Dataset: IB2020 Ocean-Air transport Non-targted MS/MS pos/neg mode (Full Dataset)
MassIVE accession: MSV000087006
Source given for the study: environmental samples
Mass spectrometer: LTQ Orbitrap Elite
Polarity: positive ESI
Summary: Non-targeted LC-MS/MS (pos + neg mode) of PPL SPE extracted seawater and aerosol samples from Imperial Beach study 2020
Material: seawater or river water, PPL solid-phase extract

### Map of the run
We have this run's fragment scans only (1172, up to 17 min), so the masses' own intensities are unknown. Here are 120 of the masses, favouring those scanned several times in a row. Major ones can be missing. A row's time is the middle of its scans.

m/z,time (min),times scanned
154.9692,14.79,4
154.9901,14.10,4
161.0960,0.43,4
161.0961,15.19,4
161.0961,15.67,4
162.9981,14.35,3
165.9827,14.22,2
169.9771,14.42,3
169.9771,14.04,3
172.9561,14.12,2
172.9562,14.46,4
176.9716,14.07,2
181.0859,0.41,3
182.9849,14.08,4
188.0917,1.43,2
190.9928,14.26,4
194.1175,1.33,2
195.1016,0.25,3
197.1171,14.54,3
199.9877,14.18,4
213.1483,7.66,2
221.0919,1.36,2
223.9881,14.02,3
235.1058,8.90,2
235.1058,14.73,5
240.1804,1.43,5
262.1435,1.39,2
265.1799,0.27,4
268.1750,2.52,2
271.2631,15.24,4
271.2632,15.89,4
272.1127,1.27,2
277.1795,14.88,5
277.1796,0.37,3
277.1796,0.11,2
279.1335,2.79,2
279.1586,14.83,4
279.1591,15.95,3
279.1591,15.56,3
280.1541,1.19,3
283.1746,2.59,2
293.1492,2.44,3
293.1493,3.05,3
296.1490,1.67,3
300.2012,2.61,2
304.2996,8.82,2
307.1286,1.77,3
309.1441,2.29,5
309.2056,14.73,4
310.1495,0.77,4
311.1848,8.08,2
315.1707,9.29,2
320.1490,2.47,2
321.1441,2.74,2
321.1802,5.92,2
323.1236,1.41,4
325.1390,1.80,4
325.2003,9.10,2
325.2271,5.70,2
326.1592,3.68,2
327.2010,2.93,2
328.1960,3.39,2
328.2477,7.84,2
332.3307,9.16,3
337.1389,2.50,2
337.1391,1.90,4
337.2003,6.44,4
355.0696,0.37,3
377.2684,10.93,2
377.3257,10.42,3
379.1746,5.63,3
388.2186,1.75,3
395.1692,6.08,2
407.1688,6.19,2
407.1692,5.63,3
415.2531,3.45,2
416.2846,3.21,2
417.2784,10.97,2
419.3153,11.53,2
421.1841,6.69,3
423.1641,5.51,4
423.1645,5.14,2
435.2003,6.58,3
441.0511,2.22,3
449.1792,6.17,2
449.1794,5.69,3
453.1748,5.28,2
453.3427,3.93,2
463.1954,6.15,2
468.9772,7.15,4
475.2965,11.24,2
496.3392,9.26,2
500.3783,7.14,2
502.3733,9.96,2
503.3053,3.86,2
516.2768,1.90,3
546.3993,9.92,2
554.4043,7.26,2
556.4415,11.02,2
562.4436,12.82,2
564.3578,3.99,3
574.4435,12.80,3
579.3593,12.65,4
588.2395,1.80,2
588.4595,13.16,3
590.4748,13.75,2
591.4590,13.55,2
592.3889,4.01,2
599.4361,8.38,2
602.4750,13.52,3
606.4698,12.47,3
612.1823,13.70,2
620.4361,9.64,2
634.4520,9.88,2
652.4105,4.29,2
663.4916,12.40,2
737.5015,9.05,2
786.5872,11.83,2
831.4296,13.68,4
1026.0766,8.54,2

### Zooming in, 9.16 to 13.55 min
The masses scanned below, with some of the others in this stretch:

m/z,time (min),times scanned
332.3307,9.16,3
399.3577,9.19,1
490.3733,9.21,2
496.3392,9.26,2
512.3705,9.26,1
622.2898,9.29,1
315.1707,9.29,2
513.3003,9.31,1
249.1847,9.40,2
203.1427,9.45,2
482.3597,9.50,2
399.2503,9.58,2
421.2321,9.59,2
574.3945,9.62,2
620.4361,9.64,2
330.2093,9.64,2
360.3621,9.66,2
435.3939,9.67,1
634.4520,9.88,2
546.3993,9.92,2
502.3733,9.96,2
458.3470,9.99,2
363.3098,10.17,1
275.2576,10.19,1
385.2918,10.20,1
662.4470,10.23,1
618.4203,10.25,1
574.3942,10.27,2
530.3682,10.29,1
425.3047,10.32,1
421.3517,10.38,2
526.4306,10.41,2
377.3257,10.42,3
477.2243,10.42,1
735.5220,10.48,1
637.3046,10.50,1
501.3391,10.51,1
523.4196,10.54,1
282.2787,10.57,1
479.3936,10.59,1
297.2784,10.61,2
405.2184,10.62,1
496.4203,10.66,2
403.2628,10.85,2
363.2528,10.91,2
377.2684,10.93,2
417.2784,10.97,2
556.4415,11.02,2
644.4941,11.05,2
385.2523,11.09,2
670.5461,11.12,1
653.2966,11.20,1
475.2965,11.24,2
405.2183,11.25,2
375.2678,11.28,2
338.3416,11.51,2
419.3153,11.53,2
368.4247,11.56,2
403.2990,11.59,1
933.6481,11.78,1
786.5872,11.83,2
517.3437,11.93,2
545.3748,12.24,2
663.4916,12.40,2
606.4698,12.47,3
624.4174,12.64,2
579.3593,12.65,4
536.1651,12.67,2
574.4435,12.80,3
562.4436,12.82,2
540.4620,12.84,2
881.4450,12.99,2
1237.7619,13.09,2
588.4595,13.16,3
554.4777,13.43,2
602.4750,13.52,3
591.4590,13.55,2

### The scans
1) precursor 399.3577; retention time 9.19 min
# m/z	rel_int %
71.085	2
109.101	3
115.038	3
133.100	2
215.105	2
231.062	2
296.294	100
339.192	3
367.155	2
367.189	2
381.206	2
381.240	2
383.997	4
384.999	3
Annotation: Ion C23H47N2O3+, likely [M+H]+ of C23H46N2O3; structure open. Confidence 0.83. Likely class: Carboxylic acids and derivatives. This scan alone may not settle the call.
Structure candidates for C23H46N2O3 [M+H]+, most likely first:
- pendecamaine, CCCCCCCCCCCCCCCC(=O)NCCC[N+](C)(C)CC(=O)[O-] 0.32
- other 0.68
Annotated peaks:
- 296.294 = C19H38NO+

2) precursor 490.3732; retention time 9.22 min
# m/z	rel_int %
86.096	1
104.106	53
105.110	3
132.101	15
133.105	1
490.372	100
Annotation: Likely LDGCC 16:0, CCCCCCCCCCCCCCCC(=O)OCC(O)COC(OCC[N+](C)(C)C)C(=O)[O-] or a close isomer (C26H51NO7, [M+H]+). Confidence 0.84.
Annotated peaks:
- 490.372 = C26H52NO7+ precursor
- 132.101 = C6H14NO2+
- 104.106 = C5H14NO+

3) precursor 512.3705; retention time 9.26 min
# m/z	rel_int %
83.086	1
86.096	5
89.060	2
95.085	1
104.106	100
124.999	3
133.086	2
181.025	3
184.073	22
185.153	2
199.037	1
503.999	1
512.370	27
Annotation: Ion formula C25H55NO7P+; adduct and structure open. Confidence 0.99. Likely class: Glycerophospholipids.
Annotated peaks:
- 512.370 = C25H55NO7P+ precursor
- 184.073 = C5H15NO4P+
- 104.106 = C5H14NO+
- 86.096 = C5H12N+

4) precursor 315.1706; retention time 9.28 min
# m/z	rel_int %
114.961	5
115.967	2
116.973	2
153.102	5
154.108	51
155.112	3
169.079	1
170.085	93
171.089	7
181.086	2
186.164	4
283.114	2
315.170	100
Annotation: By mass alone: 154.108 C6H12N5+, 153.102 C8H13N2O+.

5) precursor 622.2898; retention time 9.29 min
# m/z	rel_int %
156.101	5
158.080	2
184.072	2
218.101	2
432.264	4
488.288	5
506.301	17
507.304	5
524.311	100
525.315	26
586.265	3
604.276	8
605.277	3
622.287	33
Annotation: Losses from the precursor: H3PO4 to 524.311. By mass alone: 156.101 C8H14NO2+. Formula candidates: C33H46NNaO7P+, score 0.27.

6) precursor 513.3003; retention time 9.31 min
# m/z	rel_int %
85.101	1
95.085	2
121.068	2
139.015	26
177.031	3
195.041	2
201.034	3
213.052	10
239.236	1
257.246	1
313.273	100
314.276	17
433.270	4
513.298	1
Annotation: Formula candidates: C29H46NaO4S+, score 0.09.

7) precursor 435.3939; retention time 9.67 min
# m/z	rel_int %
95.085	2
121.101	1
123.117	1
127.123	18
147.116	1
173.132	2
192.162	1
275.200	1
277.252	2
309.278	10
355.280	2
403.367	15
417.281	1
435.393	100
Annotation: Ion formula probably C27H51N2O2+. Confidence 0.84.
Annotated peaks:
- 435.393 = C27H51N2O2+ precursor
- 403.367 = C26H47N2O+ loss of CH4O
- 309.278 = C20H37O2+
- 277.252 = C19H33O+
- 173.132 = C13H17+
- 147.116 = C11H15+
- 127.123 = C7H15N2+
- 123.117 = C9H15+
- 121.101 = C9H13+
- 95.085 = C7H11+

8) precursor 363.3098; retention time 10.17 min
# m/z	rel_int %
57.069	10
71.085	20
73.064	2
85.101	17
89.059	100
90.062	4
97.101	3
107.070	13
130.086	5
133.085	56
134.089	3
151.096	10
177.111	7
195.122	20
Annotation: Putatively 3,6,9,12-Tetraoxatetracosan-1-ol (C20H42O5, [M+H]+): CCCCCCCCCCCCOCCOCCOCCOCCO Branching and double-bond position are not determined by this spectrum.
Annotated peaks:
- 195.122 = C8H19O5+
- 151.096 = C6H15O4+
- 107.070 = C4H11O3+
- 97.101 = C7H13+
- 85.101 = C6H13+
- 73.064 = C4H9O+
- 71.085 = C5H11+
- 57.069 = C4H9+

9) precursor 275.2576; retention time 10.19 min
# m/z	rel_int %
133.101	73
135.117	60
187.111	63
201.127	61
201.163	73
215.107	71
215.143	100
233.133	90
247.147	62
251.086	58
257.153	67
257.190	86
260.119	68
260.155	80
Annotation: Ion formula C16H35O3+; adduct and structure open. This scan alone may not settle the call.

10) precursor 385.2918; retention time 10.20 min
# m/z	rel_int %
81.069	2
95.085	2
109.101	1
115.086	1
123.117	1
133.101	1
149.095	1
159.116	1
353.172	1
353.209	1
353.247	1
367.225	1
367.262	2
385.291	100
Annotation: Comes out with scan 8, and the two masses fit one molecule, C20H42O5, as [M+H]+ there and [M+Na]+ here. [M+Na]+ of C20H42O5; a weak lead is 3,6,9,12-Tetraoxatetracosan-1-ol, CCCCCCCCCCCCOCCOCCOCCOCCO or something close to it. Confidence 0.58. Likely class: Organooxygen compounds. This ion alone may not settle the call.
Annotated peaks:
- 385.291 = C20H42NaO5+ precursor
- 159.116 = C12H15+
- 149.095 = C10H13O+
- 133.101 = C10H13+
- 123.117 = C9H15+
- 109.101 = C8H13+
- 95.085 = C7H11+
- 81.069 = C6H9+

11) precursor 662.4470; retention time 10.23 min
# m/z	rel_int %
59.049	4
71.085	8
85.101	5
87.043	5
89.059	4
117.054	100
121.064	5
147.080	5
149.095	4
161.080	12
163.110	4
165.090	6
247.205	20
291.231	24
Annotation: [M+NH4]+ of C34H60O11; a weak lead is CCCCCCCCCc1ccc(OCCOCCOCCOCCOCCOCCOCCOCCOCC(=O)OC)cc1 or something close to it. Confidence 0.53.
Structure candidates for C34H60O11 [M+NH4]+, most likely first:
- CCCCCCCCCc1ccc(OCCOCCOCCOCCOCCOCCOCCOCCOCC(=O)OC)cc1 0.40
- CCCCCCCCCc1ccc(OCCOCCOCCOCCOCCOCCOCCOCCOCCC(=O)O)cc1 0.05
- CCC(C)(C)CC(C)(C)c1ccc(OCCOCCOCCOCCOCCOCCOCCOCCOCC(=O)OC)cc1 (in silico) 0.03
- other 0.52
Annotated peaks:
- 291.231 = C19H31O2+
- 247.205 = C17H27O+
- 165.090 = C10H13O2+
- 161.080 = C7H13O4+
- 149.095 = C10H13O+
- 147.080 = C10H11O+
- 121.064 = C8H9O+
- 117.054 = C5H9O3+
- 89.059 = C4H9O2+
- 87.043 = C4H7O2+
- 85.101 = C6H13+
- 71.085 = C5H11+

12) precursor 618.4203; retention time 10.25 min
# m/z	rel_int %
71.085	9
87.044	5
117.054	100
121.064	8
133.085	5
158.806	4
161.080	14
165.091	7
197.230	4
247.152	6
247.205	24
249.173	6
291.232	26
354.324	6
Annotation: [M+NH4]+ of C32H56O10; a weak lead is CCCCCCCCCc1ccc(OCCOCCOCCOCCOCCOCCOCCOCC(=O)OC)cc1 or something close to it. Confidence 0.52. Likely class: Phenol ethers.
Structure candidates for C32H56O10 [M+NH4]+, most likely first:
- CCCCCCCCCc1ccc(OCCOCCOCCOCCOCCOCCOCCOCC(=O)OC)cc1 0.35
- CCCCCCCCCc1ccc(OCCOCCOCCOCCOCCOCCOCCOCCC(=O)O)cc1 0.07
- other 0.58
Annotated peaks:
- 247.205 = C17H27O+
- 247.152 = C12H23O5+
- 161.080 = C7H13O4+
- 133.085 = C6H13O3+
- 121.064 = C8H9O+
- 117.054 = C5H9O3+
- 87.044 = C4H7O2+
- 71.085 = C5H11+

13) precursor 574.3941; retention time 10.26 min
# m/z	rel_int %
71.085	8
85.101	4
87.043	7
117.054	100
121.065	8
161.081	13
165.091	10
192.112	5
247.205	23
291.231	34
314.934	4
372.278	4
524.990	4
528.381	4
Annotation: [M+NH4]+ of C30H52O9; a weak lead is CCCCCCCCCc1ccc(OCCOCCOCCOCCOCCOCCOCC(=O)OC)cc1 or something close to it. Confidence 0.52. Likely class: Phenol ethers.
Structure candidates for C30H52O9 [M+NH4]+, most likely first:
- CCCCCCCCCc1ccc(OCCOCCOCCOCCOCCOCCOCC(=O)OC)cc1 0.41
- CCCCCCCCCc1ccc(OCCOCCOCCOCCOCCOCCOCCC(=O)O)cc1 0.19
- other 0.40
Annotated peaks:
- 291.231 = C19H31O2+
- 247.205 = C17H27O+
- 165.091 = C10H13O2+
- 161.081 = C7H13O4+
- 121.065 = C8H9O+
- 117.054 = C5H9O3+
- 87.043 = C4H7O2+
- 71.085 = C5H11+

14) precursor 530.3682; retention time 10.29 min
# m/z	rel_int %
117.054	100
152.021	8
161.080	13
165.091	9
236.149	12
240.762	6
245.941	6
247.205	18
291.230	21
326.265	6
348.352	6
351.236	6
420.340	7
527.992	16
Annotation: Ion formula probably C28H52NO8+. Confidence 0.84.
Annotated peaks:
- 351.236 = C17H35O7+
- 291.230 = C19H31O2+
- 247.205 = C17H27O+
- 165.091 = C10H13O2+
- 161.080 = C7H13O4+
- 117.054 = C5H9O3+

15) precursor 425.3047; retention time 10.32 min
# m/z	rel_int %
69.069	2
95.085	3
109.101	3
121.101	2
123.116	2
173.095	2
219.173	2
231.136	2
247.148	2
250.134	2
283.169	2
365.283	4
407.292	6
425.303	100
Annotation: Ion formula probably C28H41O3+. Confidence 0.88.
Annotated peaks:
- 425.303 = C28H41O3+ precursor
- 407.292 = C28H39O2+ loss of H2O
- 365.283 = C26H37O+ loss of C2H4O2
- 283.169 = C19H23O2+
- 250.134 = C18H18O+•
- 231.136 = C15H19O2+
- 219.173 = C15H23O+
- 173.095 = C12H13O+
- 123.116 = C9H15+
- 121.101 = C9H13+
- 109.101 = C8H13+
- 95.085 = C7H11+
- 69.069 = C5H9+

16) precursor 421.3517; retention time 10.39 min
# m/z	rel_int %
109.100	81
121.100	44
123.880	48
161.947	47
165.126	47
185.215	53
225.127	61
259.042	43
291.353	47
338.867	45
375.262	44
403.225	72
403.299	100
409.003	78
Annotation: Ion formula probably C23H49O6+. This scan alone may not settle the call.

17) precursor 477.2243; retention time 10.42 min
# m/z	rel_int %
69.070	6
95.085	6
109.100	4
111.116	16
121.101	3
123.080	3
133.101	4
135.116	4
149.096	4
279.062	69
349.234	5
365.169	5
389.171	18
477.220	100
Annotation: Ion C27H34NaO6+, likely [M+Na]+ of C27H34O6; structure open. This scan alone may not settle the call. Confidence 0.81.
Structure candidates for C27H34O6 [M+Na]+, most likely first:
- CC(C)C(=O)OCC(C)(C)C(OC(=O)c1ccccc1C(=O)OCc1ccccc1)C(C)C 0.40
- CCCC(=O)OCC(C)(C)C(OC(=O)c1ccccc1C(=O)OCc1ccccc1)C(C)C 0.05
- CC(C)C(=O)OC(C)(C)CC(C)(C)COC(=O)c1ccccc1C(=O)OCc1ccccc1 0.04
- CCC(OC(=O)c1ccccc1C(=O)OCc1ccccc1)C(C)C(C)(C)OC(=O)C(C)C 0.03
- other 0.48
Annotated peaks:
- 477.220 = C27H34NaO6+ precursor
- 389.171 = C23H26NaO4+ loss of C4H8O2
- 279.062 = C15H12NaO4+
- 149.096 = C10H13O+
- 135.116 = C10H15+
- 133.101 = C10H13+
- 123.080 = C8H11O+
- 121.101 = C9H13+
- 111.116 = C8H15+
- 109.100 = C8H13+
- 95.085 = C7H11+
- 69.070 = C5H9+

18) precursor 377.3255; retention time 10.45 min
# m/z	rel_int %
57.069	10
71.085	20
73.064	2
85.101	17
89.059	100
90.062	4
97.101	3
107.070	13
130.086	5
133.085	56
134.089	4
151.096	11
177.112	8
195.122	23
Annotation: [M+H]+ of C21H44O5; a weak lead is 2-[2-[2-(2-tridecoxyethoxy)ethoxy]ethoxy]ethanol, CCCCCCCCCCCCCOCCOCCOCCOCCO or something close to it. Confidence 0.58. Likely class: Organooxygen compounds.
Annotated peaks:
- 195.122 = C8H19O5+
- 151.096 = C6H15O4+
- 107.070 = C4H11O3+
- 85.101 = C6H13+
- 71.085 = C5H11+
- 57.069 = C4H9+

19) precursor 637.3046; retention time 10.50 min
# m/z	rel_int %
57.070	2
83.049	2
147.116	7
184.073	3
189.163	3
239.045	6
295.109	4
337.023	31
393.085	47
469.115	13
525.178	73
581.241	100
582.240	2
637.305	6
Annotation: Ion formula probably C33H51O8P2+. Confidence 0.58.
Structure candidates for C33H50O8P2 [M+H]+, most likely first:
- CC(C)(C)c1ccc(OP2(=O)OCC3(CO2)COP(=O)(Oc2ccc(C(C)(C)C)cc2C(C)(C)C)OC3)c(C(C)(C)C)c1 0.47
- other 0.53
Annotated peaks:
- 637.305 = C33H51O8P2+ precursor
- 581.241 = C29H43O8P2+ loss of C4H8
- 525.178 = C25H35O8P2+
- 469.115 = C21H27O8P2+
- 393.085 = C15H23O8P2+
- 337.023 = C11H15O8P2+
- 295.109 = C15H20O4P+
- 239.045 = C11H12O4P+
- 147.116 = C11H15+

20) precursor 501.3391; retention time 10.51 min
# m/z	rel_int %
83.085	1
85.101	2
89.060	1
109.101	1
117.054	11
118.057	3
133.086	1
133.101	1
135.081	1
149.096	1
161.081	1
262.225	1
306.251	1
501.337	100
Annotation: By mass alone: 133.086 C6H13O3+, 117.054 C5H9O3+, 109.101 C8H13+, 89.060 C4H9O2+, 85.101 C6H13+, 83.085 C6H11+.

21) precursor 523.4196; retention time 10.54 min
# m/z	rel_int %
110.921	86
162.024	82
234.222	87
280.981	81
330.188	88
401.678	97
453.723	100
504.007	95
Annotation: Ion formula probably C28H59O8+. This scan alone may not settle the call.

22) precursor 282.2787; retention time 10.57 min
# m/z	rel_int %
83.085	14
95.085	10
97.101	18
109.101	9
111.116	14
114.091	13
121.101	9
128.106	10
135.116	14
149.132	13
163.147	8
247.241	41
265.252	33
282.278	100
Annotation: Tentatively the lipid FA 18:1 amide (C18H35NO, [M+H]+). Confidence 0.53.
Annotated peaks:
- 282.278 = C18H36NO+ precursor
- 265.252 = C18H33O+ loss of NH3
- 247.241 = C18H31+ loss of H2O + NH3
- 149.132 = C11H17+
- 135.116 = C10H15+
- 128.106 = C7H14NO+
- 121.101 = C9H13+
- 114.091 = C6H12NO+
- 111.116 = C8H15+
- 109.101 = C8H13+
- 97.101 = C7H13+
- 95.085 = C7H11+
- 83.085 = C6H11+

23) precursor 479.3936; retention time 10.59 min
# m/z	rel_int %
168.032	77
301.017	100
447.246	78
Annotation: Ion formula C26H55O7+; adduct and structure open. This scan alone may not settle the call.

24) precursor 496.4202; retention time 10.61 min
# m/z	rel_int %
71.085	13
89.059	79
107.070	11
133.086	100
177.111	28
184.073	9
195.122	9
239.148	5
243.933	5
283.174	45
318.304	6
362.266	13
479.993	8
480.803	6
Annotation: Ion C26H58NO7+, likely [M+NH4]+ of C26H54O7; structure open. Confidence 0.87.
Annotated peaks:
- 283.174 = C12H27O7+
- 239.148 = C10H23O6+
- 195.122 = C8H19O5+
- 107.070 = C4H11O3+
- 71.085 = C5H11+

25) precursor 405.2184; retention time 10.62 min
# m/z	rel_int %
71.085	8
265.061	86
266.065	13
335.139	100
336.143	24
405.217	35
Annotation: Ion C23H34O4P+, likely [M+H]+ of C23H33O4P; structure open. Confidence 0.87. Likely class: Organic phosphoric acids and derivatives.
Structure candidates for C23H33O4P [M+H]+, most likely first:
- CCC(C)(C)c1ccc(OP(=O)(OC)Oc2ccc(C(C)(C)CC)cc2)cc1 (in silico) 0.17
- other 0.83
Annotated peaks:
- 405.217 = C23H34O4P+ precursor
- 335.139 = C18H24O4P+ loss of C5H10
- 265.061 = C13H14O4P+
- 71.085 = C5H11+

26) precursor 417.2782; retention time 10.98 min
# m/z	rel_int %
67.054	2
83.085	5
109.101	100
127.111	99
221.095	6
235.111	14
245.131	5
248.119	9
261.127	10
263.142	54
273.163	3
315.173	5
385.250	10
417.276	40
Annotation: Level 4: C29H37O2+.
Annotated peaks:
- 417.276 = C29H37O2+ precursor
- 385.250 = C28H33O+ loss of CH4O
- 315.173 = C23H23O+
- 263.142 = C19H19O+
- 261.127 = C19H17O+
- 245.131 = C19H17+
- 235.111 = C17H15O+
- 221.095 = C16H13O+
- 127.111 = C8H15O+
- 109.101 = C8H13+
- 83.085 = C6H11+

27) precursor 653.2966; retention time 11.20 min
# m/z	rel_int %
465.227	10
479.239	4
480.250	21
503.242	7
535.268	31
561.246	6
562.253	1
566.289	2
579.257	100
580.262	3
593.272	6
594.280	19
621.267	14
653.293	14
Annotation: Ion C37H41N4O7+, likely [M+H]+ of C37H40N4O7; structure open. Confidence 0.96. Likely class: Tetrapyrroles and derivatives.
Structure candidates for C37H40N4O7 [M+H]+, most likely first:
- C=Cc1c(C)c2cc3nc(c4c5nc(cc6[nH]c(cc1[nH]2)c(C)c6CC)C(C)=C5C(=O)OC4(OC)C(=O)OC)C(CCC(=O)OC)C3C 0.30
- C=Cc1c2[nH]c(c1C)C=C1N=C(C(=C(O)C(=O)OC)C3=NC(=CC4=NC(=C2)C(C)=C4CC)C(C)=C3C(=O)OC)C(CCC(=O)OC)C1C 0.24
- CCC1=C(C=O)c2cc3[nH]c(cc4nc(c5c6[nH]c(cc1n2)c(C)c6C(=O)C5(OC)C(=O)OC)C(CCC(=O)OC)C4C)c(C)c3CC (in silico) 0.03
- other 0.43
Annotated peaks:
- 653.293 = C37H41N4O7+ precursor
- 621.267 = C36H37N4O6+ loss of CH4O
- 593.272 = C35H37N4O5+ loss of C2H4O2
- 579.257 = C34H35N4O5+ loss of C3H6O2
- 561.246 = C34H33N4O4+ loss of C3H8O3
- 465.227 = C29H29N4O2+

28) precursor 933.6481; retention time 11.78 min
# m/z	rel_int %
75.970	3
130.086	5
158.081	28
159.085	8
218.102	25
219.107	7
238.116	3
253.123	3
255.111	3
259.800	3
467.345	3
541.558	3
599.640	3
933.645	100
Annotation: By mass alone: 158.081 C7H12NO3+, 130.086 C6H12NO2+.

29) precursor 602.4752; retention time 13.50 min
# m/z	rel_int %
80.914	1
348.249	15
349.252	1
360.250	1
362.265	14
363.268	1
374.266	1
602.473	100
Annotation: Ion C35H65NNaO5+, likely [M+Na]+ of C35H65NO5; structure open. Confidence 0.98. Likely class: Carboxylic acids and derivatives.
Structure candidates for C35H65NO5 [M+Na]+, most likely first:
- 2-[9-[(Z)-hexadec-9-enoyl]oxyheptadecanoylamino]acetic acid, CCCCCCC=CCCCCCCCC(=O)OC(CCCCCCCC)CCCCCCCC(=O)NCC(=O)O 0.18
- COC(=O)CNC(=O)CC(CCCCCCCCCCCC(C)C)OC(=O)CCC=CCCCCCCCC(C)C 0.07
- CC(C)CCCCCCCCC=CCCC(=O)OC(CCCCCCCCCCCC(C)C)CC(=O)NCC(=O)O (in silico) 0.04
- other 0.71
Annotated peaks:
- 602.473 = C35H65NNaO5+ precursor
- 362.265 = C20H37NNaO3+
- 348.249 = C19H35NNaO3+

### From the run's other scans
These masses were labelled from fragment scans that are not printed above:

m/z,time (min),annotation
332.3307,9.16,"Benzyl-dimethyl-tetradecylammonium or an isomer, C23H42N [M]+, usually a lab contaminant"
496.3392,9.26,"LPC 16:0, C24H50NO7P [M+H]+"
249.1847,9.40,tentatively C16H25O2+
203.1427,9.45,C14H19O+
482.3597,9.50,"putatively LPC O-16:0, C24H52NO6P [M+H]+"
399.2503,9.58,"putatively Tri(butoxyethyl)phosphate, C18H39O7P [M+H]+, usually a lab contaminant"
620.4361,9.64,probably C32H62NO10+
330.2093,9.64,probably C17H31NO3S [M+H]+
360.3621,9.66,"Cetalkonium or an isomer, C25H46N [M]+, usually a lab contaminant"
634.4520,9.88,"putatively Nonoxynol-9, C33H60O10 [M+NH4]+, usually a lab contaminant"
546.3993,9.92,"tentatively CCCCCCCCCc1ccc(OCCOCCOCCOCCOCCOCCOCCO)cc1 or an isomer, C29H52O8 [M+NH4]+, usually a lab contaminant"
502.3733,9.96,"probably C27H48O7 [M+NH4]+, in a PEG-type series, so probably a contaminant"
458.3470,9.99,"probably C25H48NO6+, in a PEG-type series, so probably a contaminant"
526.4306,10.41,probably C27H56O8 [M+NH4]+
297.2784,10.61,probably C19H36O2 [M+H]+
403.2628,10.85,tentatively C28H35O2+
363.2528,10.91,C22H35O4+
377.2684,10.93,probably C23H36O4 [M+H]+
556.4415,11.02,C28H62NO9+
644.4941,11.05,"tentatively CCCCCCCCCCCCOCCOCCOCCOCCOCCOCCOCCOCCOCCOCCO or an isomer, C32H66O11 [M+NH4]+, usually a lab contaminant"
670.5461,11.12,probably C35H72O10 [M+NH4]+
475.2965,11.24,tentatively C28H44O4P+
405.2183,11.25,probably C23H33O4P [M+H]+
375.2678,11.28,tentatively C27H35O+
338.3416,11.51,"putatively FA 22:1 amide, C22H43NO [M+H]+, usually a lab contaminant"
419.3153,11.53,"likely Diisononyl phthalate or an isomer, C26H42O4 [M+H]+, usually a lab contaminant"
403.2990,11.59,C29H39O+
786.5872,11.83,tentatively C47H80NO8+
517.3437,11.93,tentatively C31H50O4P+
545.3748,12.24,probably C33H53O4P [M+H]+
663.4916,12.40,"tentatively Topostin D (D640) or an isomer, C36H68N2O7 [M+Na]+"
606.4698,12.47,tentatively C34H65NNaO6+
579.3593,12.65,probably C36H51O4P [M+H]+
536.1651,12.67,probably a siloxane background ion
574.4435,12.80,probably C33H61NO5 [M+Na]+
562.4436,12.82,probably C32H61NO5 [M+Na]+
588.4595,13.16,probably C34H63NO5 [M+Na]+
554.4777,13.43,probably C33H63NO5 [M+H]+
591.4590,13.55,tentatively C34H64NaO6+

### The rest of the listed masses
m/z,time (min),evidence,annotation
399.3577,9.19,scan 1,probably C23H46N2O3 [M+H]+
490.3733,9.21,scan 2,"likely LDGCC 16:0 or an isomer, C26H51NO7 [M+H]+"
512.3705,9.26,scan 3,C25H55NO7P+
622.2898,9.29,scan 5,not assigned
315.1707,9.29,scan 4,not assigned
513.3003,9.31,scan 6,not assigned
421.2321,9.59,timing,"probably [M+Na]+ of the molecule that gives 399.2503 (putatively Tri(butoxyethyl)phosphate), usually a lab contaminant"
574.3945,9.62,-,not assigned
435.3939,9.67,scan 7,tentatively C27H51N2O2+
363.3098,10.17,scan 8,"putatively 3,6,9,12-Tetraoxatetracosan-1-ol or an isomer, C20H42O5 [M+H]+, usually a lab contaminant"
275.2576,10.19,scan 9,probably C16H35O3+
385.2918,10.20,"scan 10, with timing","probably [M+Na]+ of the molecule that gives 363.3098 (putatively 3,6,9,12-Tetraoxatetracosan-1-ol or an isomer), usually a lab contaminant"
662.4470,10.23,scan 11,"tentatively CCCCCCCCCc1ccc(OCCOCCOCCOCCOCCOCCOCCOCCOCC(=O)OC)cc1 or an isomer, C34H60O11 [M+NH4]+, usually a lab contaminant"
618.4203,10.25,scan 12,"tentatively CCCCCCCCCc1ccc(OCCOCCOCCOCCOCCOCCOCCOCC(=O)OC)cc1 or an isomer, C32H56O10 [M+NH4]+, usually a lab contaminant"
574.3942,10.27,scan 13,"tentatively CCCCCCCCCc1ccc(OCCOCCOCCOCCOCCOCCOCC(=O)OC)cc1 or an isomer, C30H52O9 [M+NH4]+, usually a lab contaminant"
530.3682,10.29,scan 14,tentatively C28H52NO8+
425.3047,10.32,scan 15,tentatively C28H41O3+
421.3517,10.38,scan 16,tentatively C23H49O6+
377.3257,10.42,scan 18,"tentatively 2-[2-[2-(2-tridecoxyethoxy)ethoxy]ethoxy]ethanol or an isomer, C21H44O5 [M+H]+, usually a lab contaminant"
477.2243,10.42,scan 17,probably C27H34O6 [M+Na]+
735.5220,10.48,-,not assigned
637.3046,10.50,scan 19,tentatively C33H51O8P2+
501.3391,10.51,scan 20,not assigned
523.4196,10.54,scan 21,"tentatively C28H59O8+, in a PEG-type series, so probably a contaminant"
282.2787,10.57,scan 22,"tentatively FA 18:1 amide, C18H35NO [M+H]+, usually a lab contaminant"
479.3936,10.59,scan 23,"probably C26H55O7+, in a PEG-type series, so probably a contaminant"
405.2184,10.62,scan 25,probably C23H33O4P [M+H]+
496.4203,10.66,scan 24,probably C26H54O7 [M+NH4]+
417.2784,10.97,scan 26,C29H37O2+
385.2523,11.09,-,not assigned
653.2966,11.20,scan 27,probably C37H40N4O7 [M+H]+
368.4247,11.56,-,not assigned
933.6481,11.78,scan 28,not assigned
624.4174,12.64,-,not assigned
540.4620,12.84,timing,probably [M+H]+ of the molecule that gives 562.4436 (C32H61NO5)
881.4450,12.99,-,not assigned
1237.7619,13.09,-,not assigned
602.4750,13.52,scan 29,probably C35H65NO5 [M+Na]+

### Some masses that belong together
- At 9.58 min, 2 masses probably come from one molecule, putatively Tri(butoxyethyl)phosphate (C18H39O7P), usually a lab contaminant: 399.2503 [M+H]+ and 421.2321 [M+Na]+.
- At 10.17 min, 2 masses probably come from one molecule, putatively 3,6,9,12-Tetraoxatetracosan-1-ol or an isomer (C20H42O5), usually a lab contaminant: 363.3098 [M+H]+ and 385.2918 [M+Na]+.
- At 12.82 min, 2 masses probably come from one molecule, C32H61NO5: 562.4436 [M+Na]+ and 540.4620 [M+H]+.